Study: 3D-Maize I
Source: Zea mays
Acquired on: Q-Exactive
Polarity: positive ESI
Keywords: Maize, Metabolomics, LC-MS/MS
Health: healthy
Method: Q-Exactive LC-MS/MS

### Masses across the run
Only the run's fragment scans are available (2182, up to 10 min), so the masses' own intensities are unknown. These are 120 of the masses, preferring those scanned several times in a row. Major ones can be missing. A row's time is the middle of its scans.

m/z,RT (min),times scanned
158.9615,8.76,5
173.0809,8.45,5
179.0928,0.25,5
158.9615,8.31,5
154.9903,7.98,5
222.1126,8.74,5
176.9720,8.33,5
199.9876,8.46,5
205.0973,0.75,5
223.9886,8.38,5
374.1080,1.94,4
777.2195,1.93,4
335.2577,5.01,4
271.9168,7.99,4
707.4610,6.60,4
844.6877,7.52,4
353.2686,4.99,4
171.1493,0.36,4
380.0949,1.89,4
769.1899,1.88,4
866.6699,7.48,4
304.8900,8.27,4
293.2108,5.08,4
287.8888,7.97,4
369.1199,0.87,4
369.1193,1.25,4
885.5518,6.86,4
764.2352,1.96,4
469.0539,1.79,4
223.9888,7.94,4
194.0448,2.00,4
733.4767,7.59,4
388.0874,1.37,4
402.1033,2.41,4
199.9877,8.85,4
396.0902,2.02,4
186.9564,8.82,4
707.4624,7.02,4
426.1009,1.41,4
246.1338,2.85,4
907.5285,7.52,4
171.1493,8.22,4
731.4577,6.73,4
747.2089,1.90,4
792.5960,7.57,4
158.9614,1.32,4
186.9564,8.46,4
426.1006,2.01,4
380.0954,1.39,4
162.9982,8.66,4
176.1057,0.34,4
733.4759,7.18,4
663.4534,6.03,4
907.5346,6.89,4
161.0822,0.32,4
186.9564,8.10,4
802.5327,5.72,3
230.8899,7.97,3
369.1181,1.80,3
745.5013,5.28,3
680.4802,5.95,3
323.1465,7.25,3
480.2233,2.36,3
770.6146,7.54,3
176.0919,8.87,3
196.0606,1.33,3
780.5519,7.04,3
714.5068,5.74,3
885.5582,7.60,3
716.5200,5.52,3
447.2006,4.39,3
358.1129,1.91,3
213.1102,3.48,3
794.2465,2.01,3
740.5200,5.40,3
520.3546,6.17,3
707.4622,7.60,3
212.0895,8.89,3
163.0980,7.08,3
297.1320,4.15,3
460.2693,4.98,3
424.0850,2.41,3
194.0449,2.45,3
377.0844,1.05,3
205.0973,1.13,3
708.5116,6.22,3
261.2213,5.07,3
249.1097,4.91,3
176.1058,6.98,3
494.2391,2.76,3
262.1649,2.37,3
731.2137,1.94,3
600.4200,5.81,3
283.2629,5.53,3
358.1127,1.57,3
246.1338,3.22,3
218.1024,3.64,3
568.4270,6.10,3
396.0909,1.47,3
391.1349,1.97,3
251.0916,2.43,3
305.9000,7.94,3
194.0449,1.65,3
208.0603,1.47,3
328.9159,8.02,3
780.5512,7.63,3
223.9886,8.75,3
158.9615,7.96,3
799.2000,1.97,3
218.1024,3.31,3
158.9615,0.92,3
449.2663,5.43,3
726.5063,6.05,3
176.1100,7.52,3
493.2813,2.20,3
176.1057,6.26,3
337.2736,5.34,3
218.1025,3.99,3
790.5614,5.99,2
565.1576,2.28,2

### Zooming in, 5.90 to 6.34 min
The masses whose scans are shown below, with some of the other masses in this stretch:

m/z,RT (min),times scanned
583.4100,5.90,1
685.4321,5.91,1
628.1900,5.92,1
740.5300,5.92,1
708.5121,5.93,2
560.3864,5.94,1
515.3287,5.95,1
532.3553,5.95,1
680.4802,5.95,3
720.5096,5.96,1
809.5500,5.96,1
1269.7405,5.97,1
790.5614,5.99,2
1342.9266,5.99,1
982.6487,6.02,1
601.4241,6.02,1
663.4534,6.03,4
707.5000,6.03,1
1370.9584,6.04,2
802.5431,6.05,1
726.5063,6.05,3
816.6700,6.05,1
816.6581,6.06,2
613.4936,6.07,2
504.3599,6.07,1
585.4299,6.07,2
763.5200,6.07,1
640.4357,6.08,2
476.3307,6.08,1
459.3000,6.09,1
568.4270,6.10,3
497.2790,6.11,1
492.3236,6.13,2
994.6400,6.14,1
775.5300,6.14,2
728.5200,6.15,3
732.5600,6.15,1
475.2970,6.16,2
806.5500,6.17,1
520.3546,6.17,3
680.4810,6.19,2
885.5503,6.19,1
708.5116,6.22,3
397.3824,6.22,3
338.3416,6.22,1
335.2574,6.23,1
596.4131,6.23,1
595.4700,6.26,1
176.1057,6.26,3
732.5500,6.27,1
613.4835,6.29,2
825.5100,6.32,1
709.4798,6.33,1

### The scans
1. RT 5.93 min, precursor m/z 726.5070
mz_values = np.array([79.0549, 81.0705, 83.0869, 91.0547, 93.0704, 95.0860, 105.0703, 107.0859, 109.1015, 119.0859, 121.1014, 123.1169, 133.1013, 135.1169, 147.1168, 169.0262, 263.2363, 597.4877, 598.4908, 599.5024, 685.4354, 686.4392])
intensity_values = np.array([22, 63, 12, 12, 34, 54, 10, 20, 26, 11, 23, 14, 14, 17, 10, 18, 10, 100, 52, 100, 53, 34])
Composition C40H73NO8P+; not identified further.

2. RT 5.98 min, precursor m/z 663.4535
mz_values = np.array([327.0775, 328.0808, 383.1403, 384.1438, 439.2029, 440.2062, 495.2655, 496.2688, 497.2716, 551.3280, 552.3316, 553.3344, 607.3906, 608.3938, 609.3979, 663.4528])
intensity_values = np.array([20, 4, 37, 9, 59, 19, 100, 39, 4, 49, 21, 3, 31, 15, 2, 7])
Composition C42H64O4P+; not identified further.

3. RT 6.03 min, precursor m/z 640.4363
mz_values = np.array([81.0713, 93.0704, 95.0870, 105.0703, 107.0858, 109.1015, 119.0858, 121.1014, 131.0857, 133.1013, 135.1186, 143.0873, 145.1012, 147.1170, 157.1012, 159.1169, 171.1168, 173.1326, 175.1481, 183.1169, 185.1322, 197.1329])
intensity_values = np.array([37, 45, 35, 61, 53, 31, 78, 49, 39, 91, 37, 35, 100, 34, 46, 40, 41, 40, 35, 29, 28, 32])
Best ion formula, uncertain: C42H58NO4+.
Annotated peaks: m/z 93.0704 C7H9+; m/z 105.0703 C8H9+; m/z 107.0858 C8H11+; m/z 109.1015 C8H13+; m/z 119.0858 C9H11+; m/z 121.1014 C9H13+; m/z 131.0857 C10H11+; m/z 133.1013 C10H13+; m/z 145.1012 C11H13+; m/z 147.1170 C11H15+; m/z 157.1012 C12H13+; m/z 159.1169 C12H15+; m/z 171.1168 C13H15+; m/z 173.1326 C13H17+; m/z 175.1481 C13H19+; m/z 183.1169 C14H15+; m/z 185.1322 C14H17+; m/z 197.1329 C15H17+

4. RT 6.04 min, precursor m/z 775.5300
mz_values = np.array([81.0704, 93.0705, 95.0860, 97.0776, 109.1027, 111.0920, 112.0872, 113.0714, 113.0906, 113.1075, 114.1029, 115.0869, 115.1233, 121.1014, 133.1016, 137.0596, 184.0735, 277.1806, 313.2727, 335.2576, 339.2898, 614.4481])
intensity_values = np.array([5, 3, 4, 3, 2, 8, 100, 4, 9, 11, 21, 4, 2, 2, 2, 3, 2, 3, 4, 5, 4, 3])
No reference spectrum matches. No formula scored well. By mass alone: 114.1029 C5H12N3+, 113.1075 C6H13N2+, 112.0872 C5H10N3+, 111.0920 C6H11N2+.

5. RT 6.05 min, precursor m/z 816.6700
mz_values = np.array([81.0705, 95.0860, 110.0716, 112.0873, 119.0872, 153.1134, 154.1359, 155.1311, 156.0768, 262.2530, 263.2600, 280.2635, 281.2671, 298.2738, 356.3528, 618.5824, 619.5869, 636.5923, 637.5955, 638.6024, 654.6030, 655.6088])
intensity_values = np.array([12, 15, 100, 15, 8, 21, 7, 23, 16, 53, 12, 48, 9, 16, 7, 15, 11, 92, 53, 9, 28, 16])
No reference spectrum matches. No formula scored well. By mass alone: 156.0768 C6H10N3O2+, 153.1134 C7H13N4+, 112.0873 C5H10N3+, 110.0716 C5H8N3+, 95.0860 C7H11+, 81.0705 C6H9+. Possible markers: 110.0716 (histidine immonium).

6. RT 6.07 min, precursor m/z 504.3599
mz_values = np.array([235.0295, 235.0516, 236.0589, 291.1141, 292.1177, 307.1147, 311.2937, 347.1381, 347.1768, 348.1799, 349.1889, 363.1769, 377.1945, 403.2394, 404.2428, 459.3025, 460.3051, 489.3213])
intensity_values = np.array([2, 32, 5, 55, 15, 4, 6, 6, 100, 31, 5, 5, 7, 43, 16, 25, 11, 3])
Best ion formula, uncertain: C32H46N3O2+. A better scan would help confirm this.
Annotated peaks: m/z 291.1141 C18H15N2O2+; m/z 347.1768 C22H23N2O2+; m/z 403.2394 C26H31N2O2+; m/z 459.3025 C30H39N2O2+

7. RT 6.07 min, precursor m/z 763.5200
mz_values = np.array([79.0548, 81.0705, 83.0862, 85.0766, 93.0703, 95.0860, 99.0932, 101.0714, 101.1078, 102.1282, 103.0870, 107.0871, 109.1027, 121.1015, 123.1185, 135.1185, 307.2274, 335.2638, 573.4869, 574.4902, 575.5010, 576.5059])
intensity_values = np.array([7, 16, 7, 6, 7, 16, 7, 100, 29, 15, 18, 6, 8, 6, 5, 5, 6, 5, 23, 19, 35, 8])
Best ion formula, uncertain: C40H75O13+. Another ion of the same compound would help confirm this. Some main peaks are unassigned, so the spectrum may be mixed.

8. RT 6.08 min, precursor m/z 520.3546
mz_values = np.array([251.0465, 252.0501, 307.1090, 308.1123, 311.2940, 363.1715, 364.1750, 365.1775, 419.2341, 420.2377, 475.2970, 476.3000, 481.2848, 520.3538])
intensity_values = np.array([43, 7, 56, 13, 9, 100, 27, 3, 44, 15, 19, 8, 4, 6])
Best ion formula, uncertain: C30H51NO4P+.

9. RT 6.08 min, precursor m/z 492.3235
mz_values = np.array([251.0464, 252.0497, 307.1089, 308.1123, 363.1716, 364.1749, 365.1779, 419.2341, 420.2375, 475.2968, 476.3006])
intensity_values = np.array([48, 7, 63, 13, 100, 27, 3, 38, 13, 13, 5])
Composition C28H47NO4P+; not identified further.

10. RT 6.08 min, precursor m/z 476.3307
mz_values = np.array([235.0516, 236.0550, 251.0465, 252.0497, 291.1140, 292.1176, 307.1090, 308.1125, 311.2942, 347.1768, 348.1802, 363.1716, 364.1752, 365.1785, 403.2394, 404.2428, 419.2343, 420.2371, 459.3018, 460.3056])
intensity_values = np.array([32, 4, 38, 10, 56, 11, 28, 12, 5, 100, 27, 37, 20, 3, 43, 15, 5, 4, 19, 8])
Best ion formula, uncertain: C28H47NO3P+.

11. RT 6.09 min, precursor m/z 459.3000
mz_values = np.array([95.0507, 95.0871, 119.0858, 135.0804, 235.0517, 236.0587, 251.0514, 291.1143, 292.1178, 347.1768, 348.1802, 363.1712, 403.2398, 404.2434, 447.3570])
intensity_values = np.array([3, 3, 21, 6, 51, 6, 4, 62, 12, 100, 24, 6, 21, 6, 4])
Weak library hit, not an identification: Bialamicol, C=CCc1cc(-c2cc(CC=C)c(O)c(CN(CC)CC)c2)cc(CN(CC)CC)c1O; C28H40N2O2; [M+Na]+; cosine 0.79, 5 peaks. No formula scored well. By mass alone: 135.0804 C9H11O+, 119.0858 C9H11+.

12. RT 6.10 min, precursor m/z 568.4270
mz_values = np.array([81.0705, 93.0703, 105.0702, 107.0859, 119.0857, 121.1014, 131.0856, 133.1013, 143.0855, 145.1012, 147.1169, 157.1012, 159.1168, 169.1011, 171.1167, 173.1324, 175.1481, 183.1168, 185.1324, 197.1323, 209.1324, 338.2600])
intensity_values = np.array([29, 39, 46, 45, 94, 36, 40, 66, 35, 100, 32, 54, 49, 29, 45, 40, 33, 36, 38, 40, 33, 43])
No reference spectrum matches. Tentative formulas, best first: C38H54N3O+ 0.13. By mass alone: 173.1324 C13H17+, 171.1167 C13H15+, 169.1011 C13H13+, 159.1168 C12H15+, 157.1012 C12H13+, 147.1169 C11H15+, 145.1012 C11H13+, 143.0855 C11H11+, 133.1013 C10H13+, 131.0856 C10H11+, 121.1014 C9H13+, 119.0857 C9H11+, 107.0859 C8H11+, 105.0702 C8H9+, 93.0703 C7H9+, 81.0705 C6H9+.

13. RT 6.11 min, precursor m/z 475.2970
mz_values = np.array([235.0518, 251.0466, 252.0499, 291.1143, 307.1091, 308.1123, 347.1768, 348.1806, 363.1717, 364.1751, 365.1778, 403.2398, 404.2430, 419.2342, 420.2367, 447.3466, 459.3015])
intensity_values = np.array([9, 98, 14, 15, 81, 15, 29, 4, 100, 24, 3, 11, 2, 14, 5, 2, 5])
Ion C28H44O4P+, likely [M+H]+ of C28H43O4P; structure open. Likely class: Organic phosphoric acids and derivatives.
Annotated peaks: m/z 235.0518 C12H12O3P+; m/z 251.0466 C12H12O4P+; m/z 291.1143 C16H20O3P+; m/z 363.1717 C20H28O4P+; m/z 403.2398 C24H36O3P+

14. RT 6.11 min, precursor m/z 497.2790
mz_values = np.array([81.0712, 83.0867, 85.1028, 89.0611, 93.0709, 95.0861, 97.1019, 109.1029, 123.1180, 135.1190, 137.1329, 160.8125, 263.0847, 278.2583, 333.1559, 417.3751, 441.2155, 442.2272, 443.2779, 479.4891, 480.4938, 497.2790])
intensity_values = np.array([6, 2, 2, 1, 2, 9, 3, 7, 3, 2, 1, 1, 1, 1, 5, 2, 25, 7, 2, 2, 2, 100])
Elutes with scan 13, and the two masses fit one molecule, C28H43O4P, as [M+H]+ there and [M+Na]+ here. So this ion is probably C28H43NaO4P+.

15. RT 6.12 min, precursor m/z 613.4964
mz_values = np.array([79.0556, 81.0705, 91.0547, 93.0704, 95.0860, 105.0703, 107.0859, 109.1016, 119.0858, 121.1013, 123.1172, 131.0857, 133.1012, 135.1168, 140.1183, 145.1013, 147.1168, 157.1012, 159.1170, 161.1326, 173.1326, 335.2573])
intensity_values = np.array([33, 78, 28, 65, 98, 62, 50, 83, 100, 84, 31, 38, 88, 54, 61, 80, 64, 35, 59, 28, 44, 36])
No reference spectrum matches. No formula scored well. By mass alone: 173.1326 C13H17+, 161.1326 C12H17+, 159.1170 C12H15+, 157.1012 C12H13+, 147.1168 C11H15+, 145.1013 C11H13+, 140.1183 C7H14N3+, 135.1168 C10H15+, 133.1012 C10H13+, 131.0857 C10H11+, 123.1172 C9H15+, 121.1013 C9H13+, 119.0858 C9H11+, 109.1016 C8H13+, 107.0859 C8H11+, 105.0703 C8H9+, 95.0860 C7H11+, 93.0704 C7H9+, 91.0547 C7H7+, 81.0705 C6H9+. Possible markers: 91.0547 (benzyl or tropylium).

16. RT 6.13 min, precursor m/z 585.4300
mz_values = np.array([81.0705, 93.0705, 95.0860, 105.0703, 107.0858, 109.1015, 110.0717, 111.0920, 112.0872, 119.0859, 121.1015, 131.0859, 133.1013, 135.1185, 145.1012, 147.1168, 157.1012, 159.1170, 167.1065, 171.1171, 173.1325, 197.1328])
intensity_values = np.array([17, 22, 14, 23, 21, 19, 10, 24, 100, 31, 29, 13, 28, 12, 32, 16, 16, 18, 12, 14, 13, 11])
Tentatively Antheraxanthin, CC(C=CC=C(C)C=CC1=C(C)CC(O)CC1(C)C)=CC=CC=C(C)C=CC=C(C)C=CC12OC1(C)CC(O)CC2(C)C (C40H56O3, [M+H]+). Likely class: Prenol lipids.
Chance of each structure for C40H56O3 [M+H]+: Antheraxanthin, CC(C=CC=C(C)C=CC1=C(C)CC(O)CC1(C)C)=CC=CC=C(C)C=CC=C(C)C=CC12OC1(C)CC(O)CC2(C)C 51%; Flavoxanthin, CC(C=CC=C(C)C=CC1C(C)=CC(O)CC1(C)C)=CC=CC=C(C)C=CC=C(C)C1C=C2C(C)(C)CC(O)CC2(C)O1 14%; CC(C=CC=C(C)C=CC1C(C)=CC(O)CC1(C)C)=CC=CC=C(C)C=CC=C(C)C=CC1(O)C(C)=CC(O)CC1(C)C 7%; not listed 28%
Annotated peaks: m/z 81.0705 C6H9+; m/z 93.0705 C7H9+; m/z 95.0860 C7H11+; m/z 105.0703 C8H9+; m/z 107.0858 C8H11+; m/z 109.1015 C8H13+; m/z 119.0859 C9H11+; m/z 121.1015 C9H13+; m/z 131.0859 C10H11+; m/z 133.1013 C10H13+; m/z 145.1012 C11H13+; m/z 147.1168 C11H15+; m/z 157.1012 C12H13+; m/z 159.1170 C12H15+; m/z 167.1065 C10H15O2+; m/z 171.1171 C13H15+; m/z 173.1325 C13H17+; m/z 197.1328 C15H17+

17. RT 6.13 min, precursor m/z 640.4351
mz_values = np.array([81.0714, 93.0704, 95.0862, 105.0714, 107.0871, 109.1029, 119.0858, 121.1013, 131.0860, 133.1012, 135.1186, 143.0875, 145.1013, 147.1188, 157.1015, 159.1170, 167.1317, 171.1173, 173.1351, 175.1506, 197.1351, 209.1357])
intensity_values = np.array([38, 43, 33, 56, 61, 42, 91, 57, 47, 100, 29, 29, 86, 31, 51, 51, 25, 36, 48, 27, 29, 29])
Best ion formula, uncertain: C42H58NO4+.

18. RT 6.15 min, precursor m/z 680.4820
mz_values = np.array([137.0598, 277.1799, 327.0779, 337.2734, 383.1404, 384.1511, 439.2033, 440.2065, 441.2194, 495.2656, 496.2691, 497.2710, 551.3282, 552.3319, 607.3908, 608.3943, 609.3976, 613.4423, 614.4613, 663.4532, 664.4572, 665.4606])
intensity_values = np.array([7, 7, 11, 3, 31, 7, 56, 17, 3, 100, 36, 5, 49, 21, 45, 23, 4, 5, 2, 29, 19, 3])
Likely Tris(2,4-di-tert-butylphenyl)phosphate, CC(C)(C)c1ccc(OP(=O)(Oc2ccc(C(C)(C)C)cc2C(C)(C)C)Oc2ccc(C(C)(C)C)cc2C(C)(C)C)c(C(C)(C)C)c1 (C42H63O4P, [M+NH4]+). Likely class: Organic phosphoric acids and derivatives.
Chance of each structure for C42H63O4P [M+NH4]+: Tris(2,4-di-tert-butylphenyl)phosphate, CC(C)(C)c1ccc(OP(=O)(Oc2ccc(C(C)(C)C)cc2C(C)(C)C)Oc2ccc(C(C)(C)C)cc2C(C)(C)C)c(C(C)(C)C)c1 85%; not listed 15%
Annotated peaks: m/z 327.0779 C18H16O4P+; m/z 383.1404 C22H24O4P+; m/z 439.2033 C26H32O4P+; m/z 495.2656 C30H40O4P+; m/z 551.3282 C34H48O4P+; m/z 607.3908 C38H56O4P+; m/z 663.4532 C42H64O4P+

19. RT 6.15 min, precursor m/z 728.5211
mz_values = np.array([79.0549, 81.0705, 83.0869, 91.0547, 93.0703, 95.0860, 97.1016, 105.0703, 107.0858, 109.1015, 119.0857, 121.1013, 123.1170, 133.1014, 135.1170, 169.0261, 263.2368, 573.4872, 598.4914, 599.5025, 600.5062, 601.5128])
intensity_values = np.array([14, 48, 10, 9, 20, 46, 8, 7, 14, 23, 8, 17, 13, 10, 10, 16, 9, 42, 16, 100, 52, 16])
Best ion formula, uncertain: C40H75NO8P+.
Annotated peaks: m/z 79.0549 C6H7+; m/z 81.0705 C6H9+; m/z 91.0547 C7H7+; m/z 93.0703 C7H9+; m/z 95.0860 C7H11+; m/z 97.1016 C7H13+; m/z 105.0703 C8H9+; m/z 107.0858 C8H11+; m/z 109.1015 C8H13+; m/z 119.0857 C9H11+; m/z 121.1013 C9H13+; m/z 123.1170 C9H15+; m/z 133.1014 C10H13+; m/z 135.1170 C10H15+; m/z 169.0261 C4H10O5P+; m/z 263.2368 C18H31O+

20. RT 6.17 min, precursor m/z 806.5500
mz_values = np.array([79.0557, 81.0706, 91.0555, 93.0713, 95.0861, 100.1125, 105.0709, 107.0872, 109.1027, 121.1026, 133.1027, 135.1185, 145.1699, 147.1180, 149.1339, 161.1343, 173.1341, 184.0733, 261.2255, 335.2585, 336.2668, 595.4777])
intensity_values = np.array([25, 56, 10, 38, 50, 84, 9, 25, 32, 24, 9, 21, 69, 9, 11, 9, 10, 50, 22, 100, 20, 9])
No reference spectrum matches. No formula scored well. By mass alone: 145.1699 C8H21N2+, 100.1125 C6H14N+, 95.0861 C7H11+, 81.0706 C6H9+.

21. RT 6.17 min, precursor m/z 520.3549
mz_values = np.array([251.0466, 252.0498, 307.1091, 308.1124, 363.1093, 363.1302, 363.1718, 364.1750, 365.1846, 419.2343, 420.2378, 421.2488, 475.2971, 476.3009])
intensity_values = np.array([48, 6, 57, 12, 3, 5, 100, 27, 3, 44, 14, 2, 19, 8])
Tentatively bis(2,4-ditert-butylphenyl) ethyl phosphate, CCOP(=O)(Oc1ccc(C(C)(C)C)cc1C(C)(C)C)Oc1ccc(C(C)(C)C)cc1C(C)(C)C (C30H47O4P, [M+NH4]+).
Chance of each structure for C30H47O4P [M+NH4]+: bis(2,4-ditert-butylphenyl) ethyl phosphate, CCOP(=O)(Oc1ccc(C(C)(C)C)cc1C(C)(C)C)Oc1ccc(C(C)(C)C)cc1C(C)(C)C 67%; not listed 33%
Annotated peaks: m/z 251.0466 C12H12O4P+; m/z 363.1718 C20H28O4P+; m/z 419.2343 C24H36O4P+; m/z 475.2971 C28H44O4P+

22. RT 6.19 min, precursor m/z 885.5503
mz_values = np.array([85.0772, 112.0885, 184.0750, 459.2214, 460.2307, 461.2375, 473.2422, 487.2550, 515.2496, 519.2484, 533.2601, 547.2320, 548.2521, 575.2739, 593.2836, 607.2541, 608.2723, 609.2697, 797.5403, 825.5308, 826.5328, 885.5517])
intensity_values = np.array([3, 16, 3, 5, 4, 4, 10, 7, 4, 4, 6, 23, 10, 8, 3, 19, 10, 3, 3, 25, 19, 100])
Best ion formula, uncertain: C55H73N4O6+. A better scan would help confirm this.

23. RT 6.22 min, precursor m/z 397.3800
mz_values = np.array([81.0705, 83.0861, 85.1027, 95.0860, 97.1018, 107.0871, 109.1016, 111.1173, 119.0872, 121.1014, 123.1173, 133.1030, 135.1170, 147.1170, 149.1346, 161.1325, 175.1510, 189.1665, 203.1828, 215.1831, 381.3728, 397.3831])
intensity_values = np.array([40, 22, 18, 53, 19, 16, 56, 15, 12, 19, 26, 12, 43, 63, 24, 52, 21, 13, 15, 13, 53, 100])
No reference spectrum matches. No formula scored well. By mass alone: 161.1325 C12H17+, 147.1170 C11H15+, 135.1170 C10H15+, 123.1173 C9H15+, 121.1014 C9H13+, 111.1173 C8H15+, 109.1016 C8H13+, 97.1018 C7H13+, 95.0860 C7H11+, 83.0861 C6H11+, 81.0705 C6H9+.

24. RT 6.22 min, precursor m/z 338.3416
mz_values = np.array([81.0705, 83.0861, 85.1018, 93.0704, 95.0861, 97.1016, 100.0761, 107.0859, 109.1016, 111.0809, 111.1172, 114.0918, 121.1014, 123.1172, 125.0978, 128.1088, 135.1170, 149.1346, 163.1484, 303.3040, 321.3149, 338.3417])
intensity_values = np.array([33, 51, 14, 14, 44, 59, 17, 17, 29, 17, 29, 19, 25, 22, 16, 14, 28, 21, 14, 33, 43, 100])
Ion C22H44NO+, likely [M+H]+ of C22H43NO; structure open. Likely class: Fatty Acyls.
Annotated peaks: m/z 81.0705 C6H9+; m/z 83.0861 C6H11+; m/z 85.1018 C6H13+; m/z 93.0704 C7H9+; m/z 95.0861 C7H11+; m/z 97.1016 C7H13+; m/z 100.0761 C5H10NO+; m/z 107.0859 C8H11+; m/z 109.1016 C8H13+; m/z 111.0809 C7H11O+; m/z 111.1172 C8H15+; m/z 114.0918 C6H12NO+; m/z 121.1014 C9H13+; m/z 123.1172 C9H15+; m/z 135.1170 C10H15+; m/z 163.1484 C12H19+; m/z 338.3417 precursor

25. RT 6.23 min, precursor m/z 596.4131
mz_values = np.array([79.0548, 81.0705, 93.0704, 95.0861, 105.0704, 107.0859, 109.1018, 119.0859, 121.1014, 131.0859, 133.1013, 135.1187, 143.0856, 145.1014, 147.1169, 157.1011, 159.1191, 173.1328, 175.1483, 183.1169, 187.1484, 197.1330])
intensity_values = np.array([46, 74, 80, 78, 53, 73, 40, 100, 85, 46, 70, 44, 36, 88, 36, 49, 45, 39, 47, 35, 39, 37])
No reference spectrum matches. No formula scored well. By mass alone: 173.1328 C13H17+, 157.1011 C12H13+, 147.1169 C11H15+, 145.1014 C11H13+, 143.0856 C11H11+, 133.1013 C10H13+, 131.0859 C10H11+, 121.1014 C9H13+, 119.0859 C9H11+, 109.1018 C8H13+, 107.0859 C8H11+, 105.0704 C8H9+, 95.0861 C7H11+, 93.0704 C7H9+, 81.0705 C6H9+, 79.0548 C6H7+.

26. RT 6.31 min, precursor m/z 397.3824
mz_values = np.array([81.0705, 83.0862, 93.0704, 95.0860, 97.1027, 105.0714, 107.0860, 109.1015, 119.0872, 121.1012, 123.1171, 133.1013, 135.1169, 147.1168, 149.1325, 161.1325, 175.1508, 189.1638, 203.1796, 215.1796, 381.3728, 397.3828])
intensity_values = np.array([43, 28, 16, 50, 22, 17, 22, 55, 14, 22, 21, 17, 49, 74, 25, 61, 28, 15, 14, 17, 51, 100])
Composition C29H49+; not identified further. May be an in-source fragment.
Annotated peaks: m/z 81.0705 C6H9+; m/z 83.0862 C6H11+; m/z 93.0704 C7H9+; m/z 95.0860 C7H11+; m/z 107.0860 C8H11+; m/z 109.1015 C8H13+; m/z 121.1012 C9H13+; m/z 123.1171 C9H15+; m/z 133.1013 C10H13+; m/z 135.1169 C10H15+; m/z 147.1168 C11H15+; m/z 149.1325 C11H17+; m/z 161.1325 C12H17+; m/z 189.1638 C14H21+; m/z 203.1796 C15H23+; m/z 215.1796 C16H23+; m/z 397.3828 precursor

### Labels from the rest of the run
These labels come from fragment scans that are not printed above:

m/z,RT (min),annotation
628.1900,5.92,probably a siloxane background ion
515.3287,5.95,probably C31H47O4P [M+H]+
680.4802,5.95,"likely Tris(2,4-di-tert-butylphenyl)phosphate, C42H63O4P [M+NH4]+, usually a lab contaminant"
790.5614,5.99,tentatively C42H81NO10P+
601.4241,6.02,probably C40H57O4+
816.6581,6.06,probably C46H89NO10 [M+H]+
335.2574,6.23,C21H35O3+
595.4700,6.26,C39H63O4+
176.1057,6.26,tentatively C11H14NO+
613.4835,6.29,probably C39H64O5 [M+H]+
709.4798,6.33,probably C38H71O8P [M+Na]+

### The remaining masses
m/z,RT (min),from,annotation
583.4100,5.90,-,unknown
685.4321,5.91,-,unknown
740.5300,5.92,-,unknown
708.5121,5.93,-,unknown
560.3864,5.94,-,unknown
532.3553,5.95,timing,probably [M+NH4]+ of the molecule that gives 515.3287 (C31H47O4P)
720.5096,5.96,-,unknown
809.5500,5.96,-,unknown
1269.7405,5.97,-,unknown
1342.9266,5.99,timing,"probably [2M+NH4]+ of the molecule that gives 680.4802 (likely Tris(2,4-di-tert-butylphenyl)phosphate), usually a lab contaminant"
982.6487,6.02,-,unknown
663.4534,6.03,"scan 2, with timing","probably [M+H]+ of the molecule that gives 680.4802 (likely Tris(2,4-di-tert-butylphenyl)phosphate), usually a lab contaminant"
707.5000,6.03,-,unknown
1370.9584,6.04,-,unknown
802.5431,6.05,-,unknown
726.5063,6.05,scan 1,probably C40H73NO8P+
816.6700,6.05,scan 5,unknown
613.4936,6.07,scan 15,unknown
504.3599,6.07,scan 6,tentatively C32H46N3O2+
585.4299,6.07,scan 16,"tentatively Antheraxanthin, C40H56O3 [M+H]+"
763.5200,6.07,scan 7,tentatively C40H75O13+ (the spectrum may be mixed)
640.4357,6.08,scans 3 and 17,tentatively C42H58NO4+
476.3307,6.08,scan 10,tentatively C28H47NO3P+
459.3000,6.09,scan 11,unknown
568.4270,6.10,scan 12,unknown
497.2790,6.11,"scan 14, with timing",probably [M+Na]+ of the molecule that gives 475.2970 (C28H43O4P)
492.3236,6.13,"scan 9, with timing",probably [M+NH4]+ of the molecule that gives 475.2970 (C28H43O4P)
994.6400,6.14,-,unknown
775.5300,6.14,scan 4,unknown
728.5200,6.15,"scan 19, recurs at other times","tentatively C40H75NO8P+ (perhaps background, or a peak's tail)"
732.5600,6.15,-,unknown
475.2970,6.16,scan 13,probably C28H43O4P [M+H]+
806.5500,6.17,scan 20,unknown
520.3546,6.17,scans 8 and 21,"tentatively bis(2,4-ditert-butylphenyl) ethyl phosphate, C30H47O4P [M+NH4]+, usually a lab contaminant"
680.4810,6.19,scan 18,"likely Tris(2,4-di-tert-butylphenyl)phosphate, C42H63O4P [M+NH4]+, usually a lab contaminant"
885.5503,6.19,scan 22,tentatively C55H73N4O6+
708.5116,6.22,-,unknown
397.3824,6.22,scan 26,probably C29H49+
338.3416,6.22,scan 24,probably C22H43NO [M+H]+
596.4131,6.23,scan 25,unknown
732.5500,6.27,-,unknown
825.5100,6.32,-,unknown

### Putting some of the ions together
- At 5.95 min, 2 masses probably come from one molecule, C31H47O4P: 515.3287 [M+H]+ and 532.3553 [M+NH4]+.
- At 5.95 min, 3 masses probably come from one molecule, likely Tris(2,4-di-tert-butylphenyl)phosphate (C42H63O4P), usually a lab contaminant: 680.4802 [M+NH4]+, 663.4534 [M+H]+ and 1342.9266 [2M+NH4]+.
- At 6.16 min, 3 masses probably come from one molecule, C28H43O4P: 475.2970 [M+H]+, 497.2790 [M+Na]+ and 492.3236 [M+NH4]+.